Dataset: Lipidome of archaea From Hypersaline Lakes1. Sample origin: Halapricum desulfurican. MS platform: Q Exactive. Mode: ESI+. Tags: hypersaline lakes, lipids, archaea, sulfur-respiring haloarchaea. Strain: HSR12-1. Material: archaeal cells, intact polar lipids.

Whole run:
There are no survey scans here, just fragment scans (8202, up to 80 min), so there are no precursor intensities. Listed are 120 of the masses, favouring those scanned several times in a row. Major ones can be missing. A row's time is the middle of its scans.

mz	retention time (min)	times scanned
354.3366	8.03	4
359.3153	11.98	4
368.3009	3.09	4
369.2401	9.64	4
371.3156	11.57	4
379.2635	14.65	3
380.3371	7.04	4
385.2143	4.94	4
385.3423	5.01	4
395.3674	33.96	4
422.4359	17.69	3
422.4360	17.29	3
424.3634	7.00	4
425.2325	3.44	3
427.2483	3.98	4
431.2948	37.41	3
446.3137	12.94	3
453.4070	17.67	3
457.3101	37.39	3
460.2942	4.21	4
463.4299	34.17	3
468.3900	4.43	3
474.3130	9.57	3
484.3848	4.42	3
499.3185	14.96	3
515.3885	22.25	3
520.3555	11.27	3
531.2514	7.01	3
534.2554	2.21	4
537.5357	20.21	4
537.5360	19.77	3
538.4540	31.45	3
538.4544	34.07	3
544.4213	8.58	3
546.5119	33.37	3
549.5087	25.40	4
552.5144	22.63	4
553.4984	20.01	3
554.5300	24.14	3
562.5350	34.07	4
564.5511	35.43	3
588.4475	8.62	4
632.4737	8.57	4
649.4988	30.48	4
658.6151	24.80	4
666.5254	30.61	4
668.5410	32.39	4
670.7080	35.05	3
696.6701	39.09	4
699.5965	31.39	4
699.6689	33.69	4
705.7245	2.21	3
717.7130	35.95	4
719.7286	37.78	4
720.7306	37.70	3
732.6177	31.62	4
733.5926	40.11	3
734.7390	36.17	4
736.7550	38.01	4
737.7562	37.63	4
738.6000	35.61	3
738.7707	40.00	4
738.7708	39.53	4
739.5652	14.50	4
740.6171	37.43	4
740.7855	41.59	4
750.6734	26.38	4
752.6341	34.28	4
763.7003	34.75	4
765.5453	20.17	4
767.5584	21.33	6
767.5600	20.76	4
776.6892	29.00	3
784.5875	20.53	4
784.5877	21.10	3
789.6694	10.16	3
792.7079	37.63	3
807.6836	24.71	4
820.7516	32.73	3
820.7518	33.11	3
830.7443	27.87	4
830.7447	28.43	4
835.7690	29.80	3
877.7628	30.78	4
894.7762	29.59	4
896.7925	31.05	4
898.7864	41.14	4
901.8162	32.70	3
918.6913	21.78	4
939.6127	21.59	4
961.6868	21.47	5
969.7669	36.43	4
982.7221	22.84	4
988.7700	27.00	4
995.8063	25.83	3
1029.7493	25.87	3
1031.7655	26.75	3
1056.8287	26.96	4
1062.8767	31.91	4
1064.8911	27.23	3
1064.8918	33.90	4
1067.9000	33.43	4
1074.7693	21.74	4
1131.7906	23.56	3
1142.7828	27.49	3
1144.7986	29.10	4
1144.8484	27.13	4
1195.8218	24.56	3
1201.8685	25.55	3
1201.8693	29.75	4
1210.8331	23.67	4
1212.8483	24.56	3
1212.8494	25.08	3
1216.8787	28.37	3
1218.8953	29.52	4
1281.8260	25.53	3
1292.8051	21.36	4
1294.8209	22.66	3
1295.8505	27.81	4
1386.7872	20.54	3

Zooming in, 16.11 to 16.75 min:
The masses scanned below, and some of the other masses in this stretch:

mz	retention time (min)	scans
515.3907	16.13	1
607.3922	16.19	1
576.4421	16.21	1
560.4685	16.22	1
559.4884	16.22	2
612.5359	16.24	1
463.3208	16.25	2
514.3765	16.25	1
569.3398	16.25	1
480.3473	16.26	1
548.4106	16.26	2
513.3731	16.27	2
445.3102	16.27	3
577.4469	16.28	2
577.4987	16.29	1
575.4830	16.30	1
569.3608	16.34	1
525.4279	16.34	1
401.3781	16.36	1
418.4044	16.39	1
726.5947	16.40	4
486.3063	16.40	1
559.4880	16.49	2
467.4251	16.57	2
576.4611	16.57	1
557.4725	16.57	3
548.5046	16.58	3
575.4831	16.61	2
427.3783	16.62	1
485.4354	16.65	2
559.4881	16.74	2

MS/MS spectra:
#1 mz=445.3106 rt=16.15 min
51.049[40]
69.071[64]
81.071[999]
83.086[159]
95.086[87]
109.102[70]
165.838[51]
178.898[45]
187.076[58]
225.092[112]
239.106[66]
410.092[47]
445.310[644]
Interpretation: Formula candidates: C31H41O2+ 0.87; C23H45N2O4S+ 0.08. If C31H41O2+: assigned ions: 225.092 C15H13O2+, 187.076 C12H11O2+, 109.102 C8H13+, 95.086 C7H11+, 83.086 C6H11+, 81.071 C6H9+, 69.071 C5H9+. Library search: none.

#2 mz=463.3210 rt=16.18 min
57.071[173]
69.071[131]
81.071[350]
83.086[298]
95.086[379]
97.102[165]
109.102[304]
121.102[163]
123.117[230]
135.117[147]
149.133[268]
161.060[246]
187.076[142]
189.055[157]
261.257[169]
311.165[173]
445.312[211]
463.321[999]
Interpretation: Ion formula probably C31H43O3+. Confidence 0.88. Class: Prenol lipids.
Peak formulas, by exact mass: 57.071 C4H9+; 69.071 C5H9+; 81.071 C6H9+; 83.086 C6H11+; 95.086 C7H11+; 97.102 C7H13+; 109.102 C8H13+; 121.102 C9H13+; 123.117 C9H15+; 135.117 C10H15+; 149.133 C11H17+; 161.060 C10H9O2+; 187.076 C12H11O2+; 189.055 C11H9O3+; 445.312 C31H41O2+ (H2O lost); 463.321 C31H43O3+ precursor

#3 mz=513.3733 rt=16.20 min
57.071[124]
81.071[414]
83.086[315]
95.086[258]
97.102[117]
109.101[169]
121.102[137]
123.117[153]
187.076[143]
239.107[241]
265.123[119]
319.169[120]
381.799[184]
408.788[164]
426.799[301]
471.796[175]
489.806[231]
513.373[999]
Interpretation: Tentatively CC(C)=CCCC(C)=CCCC(C)=CCCC(C)=CCCC(C)=CCC1=C(C)C(=O)c2ccccc2C1=O or a related isomer (C36H48O2, [M+H]+). Confidence 0.51. Class: Prenol lipids.
Peak formulas, by exact mass: 57.071 C4H9+; 81.071 C6H9+; 83.086 C6H11+; 95.086 C7H11+; 97.102 C7H13+; 109.101 C8H13+; 121.102 C9H13+; 123.117 C9H15+; 187.076 C12H11O2+; 265.123 C18H17O2+; 513.373 C36H49O2+ precursor
Structure candidates for C36H48O2 [M+H]+, most likely first: 25% CC(C)=CCCC(C)=CCCC(C)=CCCC(C)=CCCC(C)=CCC1=C(C)C(=O)c2ccccc2C1=O; 75% something else

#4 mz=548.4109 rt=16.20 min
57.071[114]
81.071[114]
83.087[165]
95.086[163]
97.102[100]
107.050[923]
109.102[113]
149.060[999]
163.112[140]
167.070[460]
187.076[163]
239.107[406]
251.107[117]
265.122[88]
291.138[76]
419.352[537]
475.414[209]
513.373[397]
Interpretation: Small ions: 109.102 C8H13+, 107.050 C7H7O+, 97.102 C7H13+, 95.086 C7H11+, 81.071 C6H9+. No confident formula. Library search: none.

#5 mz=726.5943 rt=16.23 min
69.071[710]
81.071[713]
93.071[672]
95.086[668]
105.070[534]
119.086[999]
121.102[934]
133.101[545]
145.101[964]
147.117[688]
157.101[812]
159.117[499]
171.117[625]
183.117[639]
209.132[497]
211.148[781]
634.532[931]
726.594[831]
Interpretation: Small ions: 147.117 C11H15+, 145.101 C11H13+, 133.101 C10H13+, 121.102 C9H13+, 119.086 C9H11+, 105.070 C8H9+, 95.086 C7H11+, 93.071 C7H9+, 81.071 C6H9+. No confident formula. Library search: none.

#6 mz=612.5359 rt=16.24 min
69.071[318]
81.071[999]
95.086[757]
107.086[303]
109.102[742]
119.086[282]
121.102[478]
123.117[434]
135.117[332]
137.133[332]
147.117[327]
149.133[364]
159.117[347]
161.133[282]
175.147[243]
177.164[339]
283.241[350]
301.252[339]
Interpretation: Likely formula C40H66O3 ([M+NH4]+, ion C40H70NO3+). Confidence 0.79.
Peak formulas, by exact mass: 69.071 C5H9+; 81.071 C6H9+; 95.086 C7H11+; 107.086 C8H11+; 109.102 C8H13+; 119.086 C9H11+; 121.102 C9H13+; 123.117 C9H15+; 135.117 C10H15+; 137.133 C10H17+; 147.117 C11H15+; 149.133 C11H17+; 159.117 C12H15+; 161.133 C12H17+; 177.164 C13H21+

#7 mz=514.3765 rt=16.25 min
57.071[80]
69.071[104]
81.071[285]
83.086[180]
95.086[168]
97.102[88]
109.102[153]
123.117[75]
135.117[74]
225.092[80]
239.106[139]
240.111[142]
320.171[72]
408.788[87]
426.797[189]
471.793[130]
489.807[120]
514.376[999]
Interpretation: Ion formula probably C36H49O2+. What was isolated is the M+1 isotope of that ion.

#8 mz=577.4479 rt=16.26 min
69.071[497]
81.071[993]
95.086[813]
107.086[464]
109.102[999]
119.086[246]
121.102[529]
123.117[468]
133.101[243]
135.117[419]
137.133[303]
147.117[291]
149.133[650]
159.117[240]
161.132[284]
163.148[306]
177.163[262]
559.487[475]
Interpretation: Formula candidates: C35H61O6+ 0.57. The first would be C35H60O6 as [M+H]+. If C35H61O6+: assigned product ions: 163.148 C12H19+, 161.132 C12H17+, 159.117 C12H15+, 149.133 C11H17+, 147.117 C11H15+, 137.133 C10H17+, 135.117 C10H15+, 133.101 C10H13+, 123.117 C9H15+, 121.102 C9H13+, 119.086 C9H11+, 109.102 C8H13+, 107.086 C8H11+, 95.086 C7H11+, 81.071 C6H9+, 69.071 C5H9+. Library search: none. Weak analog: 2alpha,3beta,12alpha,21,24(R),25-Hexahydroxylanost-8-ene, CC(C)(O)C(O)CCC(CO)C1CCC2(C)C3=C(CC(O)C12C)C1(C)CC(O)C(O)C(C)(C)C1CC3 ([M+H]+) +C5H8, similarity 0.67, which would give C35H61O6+.

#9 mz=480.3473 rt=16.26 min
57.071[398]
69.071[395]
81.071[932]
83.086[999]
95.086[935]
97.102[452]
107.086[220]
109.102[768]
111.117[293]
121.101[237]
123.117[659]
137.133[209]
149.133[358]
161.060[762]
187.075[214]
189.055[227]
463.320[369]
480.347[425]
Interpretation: Ion formula probably C31H46NO3+. Confidence 0.53.
Peak formulas, by exact mass: 57.071 C4H9+; 69.071 C5H9+; 81.071 C6H9+; 83.086 C6H11+; 95.086 C7H11+; 97.102 C7H13+; 107.086 C8H11+; 109.102 C8H13+; 111.117 C8H15+; 121.101 C9H13+; 123.117 C9H15+; 137.133 C10H17+; 149.133 C11H17+; 161.060 C10H9O2+; 187.075 C12H11O2+; 480.347 C31H46NO3+ precursor

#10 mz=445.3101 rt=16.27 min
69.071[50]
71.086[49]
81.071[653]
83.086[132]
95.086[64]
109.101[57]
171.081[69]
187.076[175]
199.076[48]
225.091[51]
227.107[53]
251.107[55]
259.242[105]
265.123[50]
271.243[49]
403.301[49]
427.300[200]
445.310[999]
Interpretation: Composition C31H41O2+; not identified further. Confidence 0.99. Class: Prenol lipids.
Peak formulas, by exact mass: 69.071 C5H9+; 71.086 C5H11+; 81.071 C6H9+; 83.086 C6H11+; 95.086 C7H11+; 109.101 C8H13+; 171.081 C12H11O+; 187.076 C12H11O2+; 199.076 C13H11O2+; 227.107 C15H15O2+; 251.107 C17H15O2+; 265.123 C18H17O2+; 271.243 C20H31+; 403.301 C29H39O+ (C2H2O lost); 445.310 C31H41O2+ precursor

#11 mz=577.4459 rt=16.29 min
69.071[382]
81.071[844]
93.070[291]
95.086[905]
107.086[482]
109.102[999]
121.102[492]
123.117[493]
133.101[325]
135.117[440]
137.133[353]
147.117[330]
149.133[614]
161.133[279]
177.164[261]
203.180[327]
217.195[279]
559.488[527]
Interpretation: Small ions: 161.133 C12H17+, 149.133 C11H17+, 137.133 C10H17+, 135.117 C10H15+, 133.101 C10H13+, 123.117 C9H15+, 121.102 C9H13+, 109.102 C8H13+, 107.086 C8H11+, 95.086 C7H11+, 93.070 C7H9+, 81.071 C6H9+. Formula candidates: C35H61O6+ 0.41. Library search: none. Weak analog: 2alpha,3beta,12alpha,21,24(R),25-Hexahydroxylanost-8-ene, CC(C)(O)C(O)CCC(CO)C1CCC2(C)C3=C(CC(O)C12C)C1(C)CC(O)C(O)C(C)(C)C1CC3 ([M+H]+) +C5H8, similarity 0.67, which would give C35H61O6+.

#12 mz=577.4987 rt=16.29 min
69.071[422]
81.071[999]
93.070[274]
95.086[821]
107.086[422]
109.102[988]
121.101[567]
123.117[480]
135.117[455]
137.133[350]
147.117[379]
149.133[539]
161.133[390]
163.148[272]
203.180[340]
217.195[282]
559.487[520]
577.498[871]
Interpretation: Elutes with scan 6, and the two masses fit one molecule, C40H66O3, as [M+NH4]+ there and [M+H-H2O]+ here. The ion is then C40H65O2+.
Peak formulas, by exact mass: 69.071 C5H9+; 81.071 C6H9+; 93.070 C7H9+; 95.086 C7H11+; 107.086 C8H11+; 109.102 C8H13+; 121.101 C9H13+; 123.117 C9H15+; 135.117 C10H15+; 137.133 C10H17+; 147.117 C11H15+; 149.133 C11H17+; 161.133 C12H17+; 163.148 C12H19+; 203.180 C15H23+; 577.498 C40H65O2+ precursor

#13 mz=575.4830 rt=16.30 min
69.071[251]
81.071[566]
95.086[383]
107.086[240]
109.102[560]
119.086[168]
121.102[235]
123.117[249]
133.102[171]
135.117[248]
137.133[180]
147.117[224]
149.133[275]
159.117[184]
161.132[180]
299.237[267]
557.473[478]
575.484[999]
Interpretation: Ion formula probably C40H63O2+. This spectrum alone may not be enough to confirm it. Confidence 0.53.
Peak formulas, by exact mass: 69.071 C5H9+; 81.071 C6H9+; 95.086 C7H11+; 107.086 C8H11+; 109.102 C8H13+; 119.086 C9H11+; 121.102 C9H13+; 123.117 C9H15+; 133.102 C10H13+; 135.117 C10H15+; 137.133 C10H17+; 147.117 C11H15+; 149.133 C11H17+; 159.117 C12H15+; 161.132 C12H17+; 557.473 C40H61O+ (H2O lost); 575.484 C40H63O2+ precursor

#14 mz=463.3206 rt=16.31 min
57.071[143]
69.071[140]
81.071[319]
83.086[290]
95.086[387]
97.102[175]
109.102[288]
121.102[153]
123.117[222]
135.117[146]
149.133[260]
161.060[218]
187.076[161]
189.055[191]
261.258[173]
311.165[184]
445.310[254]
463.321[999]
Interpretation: Ion formula probably C31H43O3+. Confidence 0.88. Class: Prenol lipids.
Peak formulas, by exact mass: 57.071 C4H9+; 69.071 C5H9+; 81.071 C6H9+; 83.086 C6H11+; 95.086 C7H11+; 97.102 C7H13+; 109.102 C8H13+; 121.102 C9H13+; 123.117 C9H15+; 135.117 C10H15+; 149.133 C11H17+; 161.060 C10H9O2+; 187.076 C12H11O2+; 189.055 C11H9O3+; 463.321 C31H43O3+ precursor

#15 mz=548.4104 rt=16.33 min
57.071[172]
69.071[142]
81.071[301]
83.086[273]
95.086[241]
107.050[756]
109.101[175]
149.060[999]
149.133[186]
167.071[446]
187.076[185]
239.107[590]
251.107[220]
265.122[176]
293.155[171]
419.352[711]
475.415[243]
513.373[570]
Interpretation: Small ions: 149.133 C11H17+, 109.101 C8H13+, 107.050 C7H7O+, 95.086 C7H11+, 83.086 C6H11+, 81.071 C6H9+, 69.071 C5H9+. No confident formula. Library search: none.

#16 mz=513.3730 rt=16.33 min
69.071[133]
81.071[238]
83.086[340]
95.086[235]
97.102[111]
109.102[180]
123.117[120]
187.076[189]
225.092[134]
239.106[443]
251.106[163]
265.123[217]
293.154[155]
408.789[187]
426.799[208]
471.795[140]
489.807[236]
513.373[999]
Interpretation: Ion formula probably C36H49O2+. Confidence 0.81. Class: Prenol lipids.
Peak formulas, by exact mass: 69.071 C5H9+; 81.071 C6H9+; 83.086 C6H11+; 95.086 C7H11+; 97.102 C7H13+; 109.102 C8H13+; 123.117 C9H15+; 187.076 C12H11O2+; 225.092 C15H13O2+; 265.123 C18H17O2+; 513.373 C36H49O2+ precursor

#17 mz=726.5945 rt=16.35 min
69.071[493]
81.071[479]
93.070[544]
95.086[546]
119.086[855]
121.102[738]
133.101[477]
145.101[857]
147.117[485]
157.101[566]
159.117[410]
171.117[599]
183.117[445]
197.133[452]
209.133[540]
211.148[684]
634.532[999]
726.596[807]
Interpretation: Small ions: 157.101 C12H13+, 133.101 C10H13+, 121.102 C9H13+, 119.086 C9H11+, 95.086 C7H11+, 93.070 C7H9+, 81.071 C6H9+. No confident formula. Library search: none.

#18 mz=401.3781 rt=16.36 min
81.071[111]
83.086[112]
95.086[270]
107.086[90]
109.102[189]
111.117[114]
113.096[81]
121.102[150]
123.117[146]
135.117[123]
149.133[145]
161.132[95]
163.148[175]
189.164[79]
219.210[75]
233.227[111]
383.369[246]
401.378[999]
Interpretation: Composition C28H49O+; not identified further. Confidence 1.00. Class: Steroids and steroid derivatives.
Peak formulas, by exact mass: 81.071 C6H9+; 83.086 C6H11+; 95.086 C7H11+; 107.086 C8H11+; 109.102 C8H13+; 111.117 C8H15+; 113.096 C7H13O+; 121.102 C9H13+; 123.117 C9H15+; 135.117 C10H15+; 149.133 C11H17+; 161.132 C12H17+; 163.148 C12H19+; 189.164 C14H21+; 233.227 C17H29+; 383.369 C28H47+ (H2O lost); 401.378 C28H49O+ precursor

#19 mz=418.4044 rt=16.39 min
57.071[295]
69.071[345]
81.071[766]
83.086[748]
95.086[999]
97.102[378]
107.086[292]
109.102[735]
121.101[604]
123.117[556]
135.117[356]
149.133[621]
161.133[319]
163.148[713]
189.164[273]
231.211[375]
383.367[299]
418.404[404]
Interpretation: Composition C28H52NO+; not identified further. Confidence 0.98.
Peak formulas, by exact mass: 57.071 C4H9+; 69.071 C5H9+; 81.071 C6H9+; 83.086 C6H11+; 95.086 C7H11+; 97.102 C7H13+; 107.086 C8H11+; 109.102 C8H13+; 121.101 C9H13+; 123.117 C9H15+; 135.117 C10H15+; 149.133 C11H17+; 161.133 C12H17+; 163.148 C12H19+; 189.164 C14H21+; 418.404 C28H52NO+ precursor

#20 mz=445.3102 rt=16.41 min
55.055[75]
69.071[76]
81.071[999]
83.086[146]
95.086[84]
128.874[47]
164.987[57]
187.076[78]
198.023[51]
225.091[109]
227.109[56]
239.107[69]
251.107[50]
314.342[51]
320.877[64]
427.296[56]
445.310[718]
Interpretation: Likely Menaquinone-4, CC(C)=CCCC(C)=CCCC(C)=CCCC(C)=CCC1=C(C)C(=O)c2ccccc2C1=O (C31H40O2, [M+H]+). Confidence 0.72. Class: Prenol lipids.
Peak formulas, by exact mass: 55.055 C4H7+ from *C=C(C)C; 69.071 C5H9+ from *CC=C(C)C; 81.071 C6H9+; 83.086 C6H11+ from *CCC=C(C)C; 95.086 C7H11+; 187.076 C12H11O2+ from *CC1=C(C)C(=O)c2ccccc2C1=O; 225.091 C15H13O2+ from *C(C)=CCC1=C(C)C(=O)c2ccccc2C1=O; 251.107 C17H15O2+; 445.310 C31H41O2+ precursor
Structure candidates for C31H40O2 [M+H]+, most likely first: 72% Menaquinone-4, CC(C)=CCCC(C)=CCCC(C)=CCCC(C)=CCC1=C(C)C(=O)c2ccccc2C1=O; 11% CC(C)=CCCC(C)=CCCC(C)=CCCC1(C)C=Cc2c(C)c(O)c3ccccc3c2O1; 3% CC(C)=CCCC(C)=CCCC(C)=CCCC(C)=CCCC1=CC(=O)c2ccccc2C1=O; 3% CC(C)=CCCC(C)=CCC(C=C(C)CCC=C(C)C)C1=C(C)C(=O)c2ccccc2C1=O; 11% something else

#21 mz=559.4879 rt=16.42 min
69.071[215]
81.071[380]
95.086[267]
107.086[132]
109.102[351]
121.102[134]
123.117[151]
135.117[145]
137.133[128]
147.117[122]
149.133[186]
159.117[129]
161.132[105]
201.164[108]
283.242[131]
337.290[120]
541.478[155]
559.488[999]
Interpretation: Formula candidates: C40H63O+ 0.87. The first would be C40H62O as [M+H]+. If C40H63O+: fragments: 541.478 C40H61+, 337.290 C25H37+, 159.117 C12H15+, 149.133 C11H17+, 147.117 C11H15+, 137.133 C10H17+, 135.117 C10H15+, 123.117 C9H15+, 121.102 C9H13+, 109.102 C8H13+, 107.086 C8H11+, 95.086 C7H11+, 81.071 C6H9+, 69.071 C5H9+. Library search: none.

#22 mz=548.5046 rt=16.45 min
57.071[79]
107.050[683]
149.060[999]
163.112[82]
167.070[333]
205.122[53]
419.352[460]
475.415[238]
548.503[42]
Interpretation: [M+NH4]+ of C35H62O3; probably Irganox 1076, CCCCCCCCCCCCCCCCCCOC(=O)CCc1cc(C(C)(C)C)c(O)c(C(C)(C)C)c1 or a near isomer. Confidence 0.80. Class: Fatty Acyls.
Peak formulas, by exact mass: 57.071 C4H9+; 107.050 C7H7O+; 149.060 C9H9O2+; 163.112 C11H15O+; 167.070 C9H11O3+; 475.415 C31H55O3+ (C4H11N lost); 548.503 C35H66NO3+ precursor

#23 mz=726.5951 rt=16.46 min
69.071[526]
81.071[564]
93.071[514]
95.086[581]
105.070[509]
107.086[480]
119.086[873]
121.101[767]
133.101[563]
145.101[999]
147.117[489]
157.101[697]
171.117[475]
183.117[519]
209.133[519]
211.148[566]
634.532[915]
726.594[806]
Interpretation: Small ions: 145.101 C11H13+, 133.101 C10H13+, 121.101 C9H13+, 119.086 C9H11+, 107.086 C8H11+, 105.070 C8H9+, 95.086 C7H11+, 93.071 C7H9+, 81.071 C6H9+. No confident formula. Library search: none.

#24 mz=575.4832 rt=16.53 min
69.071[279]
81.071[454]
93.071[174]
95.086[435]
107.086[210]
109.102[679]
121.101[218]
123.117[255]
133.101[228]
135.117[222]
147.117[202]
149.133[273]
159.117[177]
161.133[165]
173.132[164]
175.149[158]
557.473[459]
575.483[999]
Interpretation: Level 4: C40H63O2+.
Peak formulas, by exact mass: 69.071 C5H9+; 81.071 C6H9+; 93.071 C7H9+; 95.086 C7H11+; 107.086 C8H11+; 109.102 C8H13+; 121.101 C9H13+; 123.117 C9H15+; 133.101 C10H13+; 135.117 C10H15+; 147.117 C11H15+; 149.133 C11H17+; 159.117 C12H15+; 161.133 C12H17+; 175.149 C13H19+; 557.473 C40H61O+ (H2O lost); 575.483 C40H63O2+ precursor

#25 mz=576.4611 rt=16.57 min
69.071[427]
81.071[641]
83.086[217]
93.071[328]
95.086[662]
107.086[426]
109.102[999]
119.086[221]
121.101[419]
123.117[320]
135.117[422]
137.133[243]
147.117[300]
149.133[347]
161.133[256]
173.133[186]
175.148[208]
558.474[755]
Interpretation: Likely formula C35H58O5 ([M+NH4]+, ion C35H62NO5+). Confidence 0.82.
Peak formulas, by exact mass: 69.071 C5H9+; 81.071 C6H9+; 83.086 C6H11+; 93.071 C7H9+; 95.086 C7H11+; 107.086 C8H11+; 109.102 C8H13+; 119.086 C9H11+; 121.101 C9H13+; 123.117 C9H15+; 135.117 C10H15+; 137.133 C10H17+; 147.117 C11H15+; 149.133 C11H17+; 161.133 C12H17+; 173.133 C13H17+; 175.148 C13H19+

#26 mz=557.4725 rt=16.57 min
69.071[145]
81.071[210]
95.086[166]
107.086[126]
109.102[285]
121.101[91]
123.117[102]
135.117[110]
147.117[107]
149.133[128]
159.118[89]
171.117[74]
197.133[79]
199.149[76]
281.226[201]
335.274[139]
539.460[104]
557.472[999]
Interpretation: Ion formula probably C40H61O+. This scan alone may not settle the call. Confidence 0.78.
Peak formulas, by exact mass: 69.071 C5H9+; 81.071 C6H9+; 95.086 C7H11+; 107.086 C8H11+; 109.102 C8H13+; 121.101 C9H13+; 123.117 C9H15+; 135.117 C10H15+; 147.117 C11H15+; 149.133 C11H17+; 159.118 C12H15+; 171.117 C13H15+; 197.133 C15H17+; 199.149 C15H19+; 335.274 C25H35+; 557.472 C40H61O+ precursor

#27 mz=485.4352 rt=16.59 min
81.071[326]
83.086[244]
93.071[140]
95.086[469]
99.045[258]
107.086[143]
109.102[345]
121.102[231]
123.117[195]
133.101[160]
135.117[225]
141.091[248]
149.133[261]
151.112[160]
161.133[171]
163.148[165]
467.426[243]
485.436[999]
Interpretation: Composition C33H57O2+; not identified further. Confidence 0.98.
Peak formulas, by exact mass: 81.071 C6H9+; 83.086 C6H11+; 93.071 C7H9+; 95.086 C7H11+; 99.045 C5H7O2+; 107.086 C8H11+; 109.102 C8H13+; 121.102 C9H13+; 123.117 C9H15+; 133.101 C10H13+; 135.117 C10H15+; 141.091 C8H13O2+; 149.133 C11H17+; 151.112 C10H15O+; 161.133 C12H17+; 163.148 C12H19+; 467.426 C33H55O+ (H2O lost); 485.436 C33H57O2+ precursor

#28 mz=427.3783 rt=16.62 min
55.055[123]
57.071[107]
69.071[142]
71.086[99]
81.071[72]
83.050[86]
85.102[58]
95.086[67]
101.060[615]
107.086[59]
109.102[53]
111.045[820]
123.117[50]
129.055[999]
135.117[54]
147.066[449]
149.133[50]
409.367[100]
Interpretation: Likely formula C26H50O4 ([M+H]+, ion C26H51O4+). Confidence 0.95. Class: Fatty Acyls.
Peak formulas, by exact mass: 55.055 C4H7+; 57.071 C4H9+; 69.071 C5H9+; 71.086 C5H11+; 81.071 C6H9+; 83.050 C5H7O+; 85.102 C6H13+; 95.086 C7H11+; 101.060 C5H9O2+; 107.086 C8H11+; 109.102 C8H13+; 111.045 C6H7O2+; 123.117 C9H15+; 129.055 C6H9O3+; 135.117 C10H15+; 147.066 C6H11O4+; 149.133 C11H17+
Structure candidates for C26H50O4 [M+H]+, most likely first: 7% bis(8-methylnonyl) hexanedioate, CC(C)CCCCCCCOC(=O)CCCCC(=O)OCCCCCCCC(C)C; 3% didecyl hexanedioate, CCCCCCCCCCOC(=O)CCCCC(=O)OCCCCCCCCCC; 90% something else

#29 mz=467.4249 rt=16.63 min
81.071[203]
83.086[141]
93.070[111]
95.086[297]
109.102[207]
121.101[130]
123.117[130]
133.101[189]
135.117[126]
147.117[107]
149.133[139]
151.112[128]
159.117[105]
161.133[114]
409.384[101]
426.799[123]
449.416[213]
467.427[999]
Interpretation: Composition C33H55O+; not identified further. Confidence 0.99. Class: Prenol lipids.
Peak formulas, by exact mass: 81.071 C6H9+; 83.086 C6H11+; 93.070 C7H9+; 95.086 C7H11+; 109.102 C8H13+; 121.101 C9H13+; 123.117 C9H15+; 133.101 C10H13+; 135.117 C10H15+; 147.117 C11H15+; 149.133 C11H17+; 151.112 C10H15O+; 159.117 C12H15+; 161.133 C12H17+; 409.384 C30H49+ (C3H6O lost); 449.416 C33H53+ (H2O lost); 467.427 C33H55O+ precursor

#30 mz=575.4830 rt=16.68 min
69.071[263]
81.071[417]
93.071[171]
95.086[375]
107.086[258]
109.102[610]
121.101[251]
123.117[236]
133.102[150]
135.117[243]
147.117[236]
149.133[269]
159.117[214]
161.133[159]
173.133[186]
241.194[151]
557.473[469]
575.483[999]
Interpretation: Ion formula probably C40H63O2+. This ion alone may not settle the call. Confidence 0.78.
Peak formulas, by exact mass: 69.071 C5H9+; 81.071 C6H9+; 93.071 C7H9+; 95.086 C7H11+; 107.086 C8H11+; 109.102 C8H13+; 121.101 C9H13+; 123.117 C9H15+; 133.102 C10H13+; 135.117 C10H15+; 147.117 C11H15+; 149.133 C11H17+; 159.117 C12H15+; 161.133 C12H17+; 173.133 C13H17+; 557.473 C40H61O+ (H2O lost); 575.483 C40H63O2+ precursor

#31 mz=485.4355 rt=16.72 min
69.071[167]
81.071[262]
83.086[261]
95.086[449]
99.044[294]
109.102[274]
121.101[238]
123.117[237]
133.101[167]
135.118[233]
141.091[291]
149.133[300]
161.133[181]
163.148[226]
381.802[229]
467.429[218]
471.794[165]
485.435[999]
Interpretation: Composition C33H57O2+; not identified further. Confidence 0.98.
Peak formulas, by exact mass: 69.071 C5H9+; 81.071 C6H9+; 83.086 C6H11+; 95.086 C7H11+; 99.044 C5H7O2+; 109.102 C8H13+; 121.101 C9H13+; 123.117 C9H15+; 133.101 C10H13+; 135.118 C10H15+; 141.091 C8H13O2+; 149.133 C11H17+; 161.133 C12H17+; 163.148 C12H19+; 485.435 C33H57O2+ precursor

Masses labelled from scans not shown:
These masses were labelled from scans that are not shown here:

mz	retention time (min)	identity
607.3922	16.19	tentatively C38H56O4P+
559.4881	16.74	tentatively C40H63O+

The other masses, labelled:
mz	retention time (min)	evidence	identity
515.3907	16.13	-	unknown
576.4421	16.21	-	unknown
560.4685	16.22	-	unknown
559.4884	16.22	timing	probably [M+H-2H2O]+ of the molecule that gives 612.5359 (C40H66O3)
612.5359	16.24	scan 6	probably C40H66O3 [M+NH4]+
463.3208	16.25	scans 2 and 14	tentatively C31H43O3+
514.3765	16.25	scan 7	perhaps an isotope peak of C36H49O2+
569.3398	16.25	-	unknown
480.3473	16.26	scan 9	tentatively C31H46NO3+
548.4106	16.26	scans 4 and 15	unknown
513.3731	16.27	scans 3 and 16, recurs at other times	tentatively CC(C)=CCCC(C)=CCCC(C)=CCCC(C)=CCCC(C)=CCC1=C(C)C(=O)c2ccccc2C1=O or an isomer, C36H48O2 [M+H]+ (perhaps background, or a peak's tail)
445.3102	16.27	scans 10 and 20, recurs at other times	likely Menaquinone-4, C31H40O2 [M+H]+ (perhaps background, or a peak's tail)
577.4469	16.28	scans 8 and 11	unknown
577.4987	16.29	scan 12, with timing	probably [M+H-H2O]+ of the molecule that gives 612.5359 (C40H66O3)
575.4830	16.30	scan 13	tentatively C40H63O2+
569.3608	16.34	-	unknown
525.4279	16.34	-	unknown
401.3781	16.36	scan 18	C28H49O+
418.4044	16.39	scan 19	C28H52NO+
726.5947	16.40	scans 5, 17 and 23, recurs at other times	unknown (perhaps background, or a peak's tail)
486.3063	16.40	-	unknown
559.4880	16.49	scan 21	unknown
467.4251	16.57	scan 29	C33H55O+
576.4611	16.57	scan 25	probably C35H58O5 [M+NH4]+
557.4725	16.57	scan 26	tentatively C40H61O+
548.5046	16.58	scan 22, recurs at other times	likely Irganox 1076 or an isomer, C35H62O3 [M+NH4]+, usually a lab contaminant (perhaps background, or a peak's tail)
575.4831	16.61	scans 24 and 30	C40H63O2+
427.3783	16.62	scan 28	probably C26H50O4 [M+H]+
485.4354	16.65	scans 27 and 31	C33H57O2+

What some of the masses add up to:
- At 16.24 min, 3 masses probably come from one molecule, C40H66O3: 612.5359 [M+NH4]+, 577.4987 [M+H-H2O]+ and 559.4884 [M+H-2H2O]+.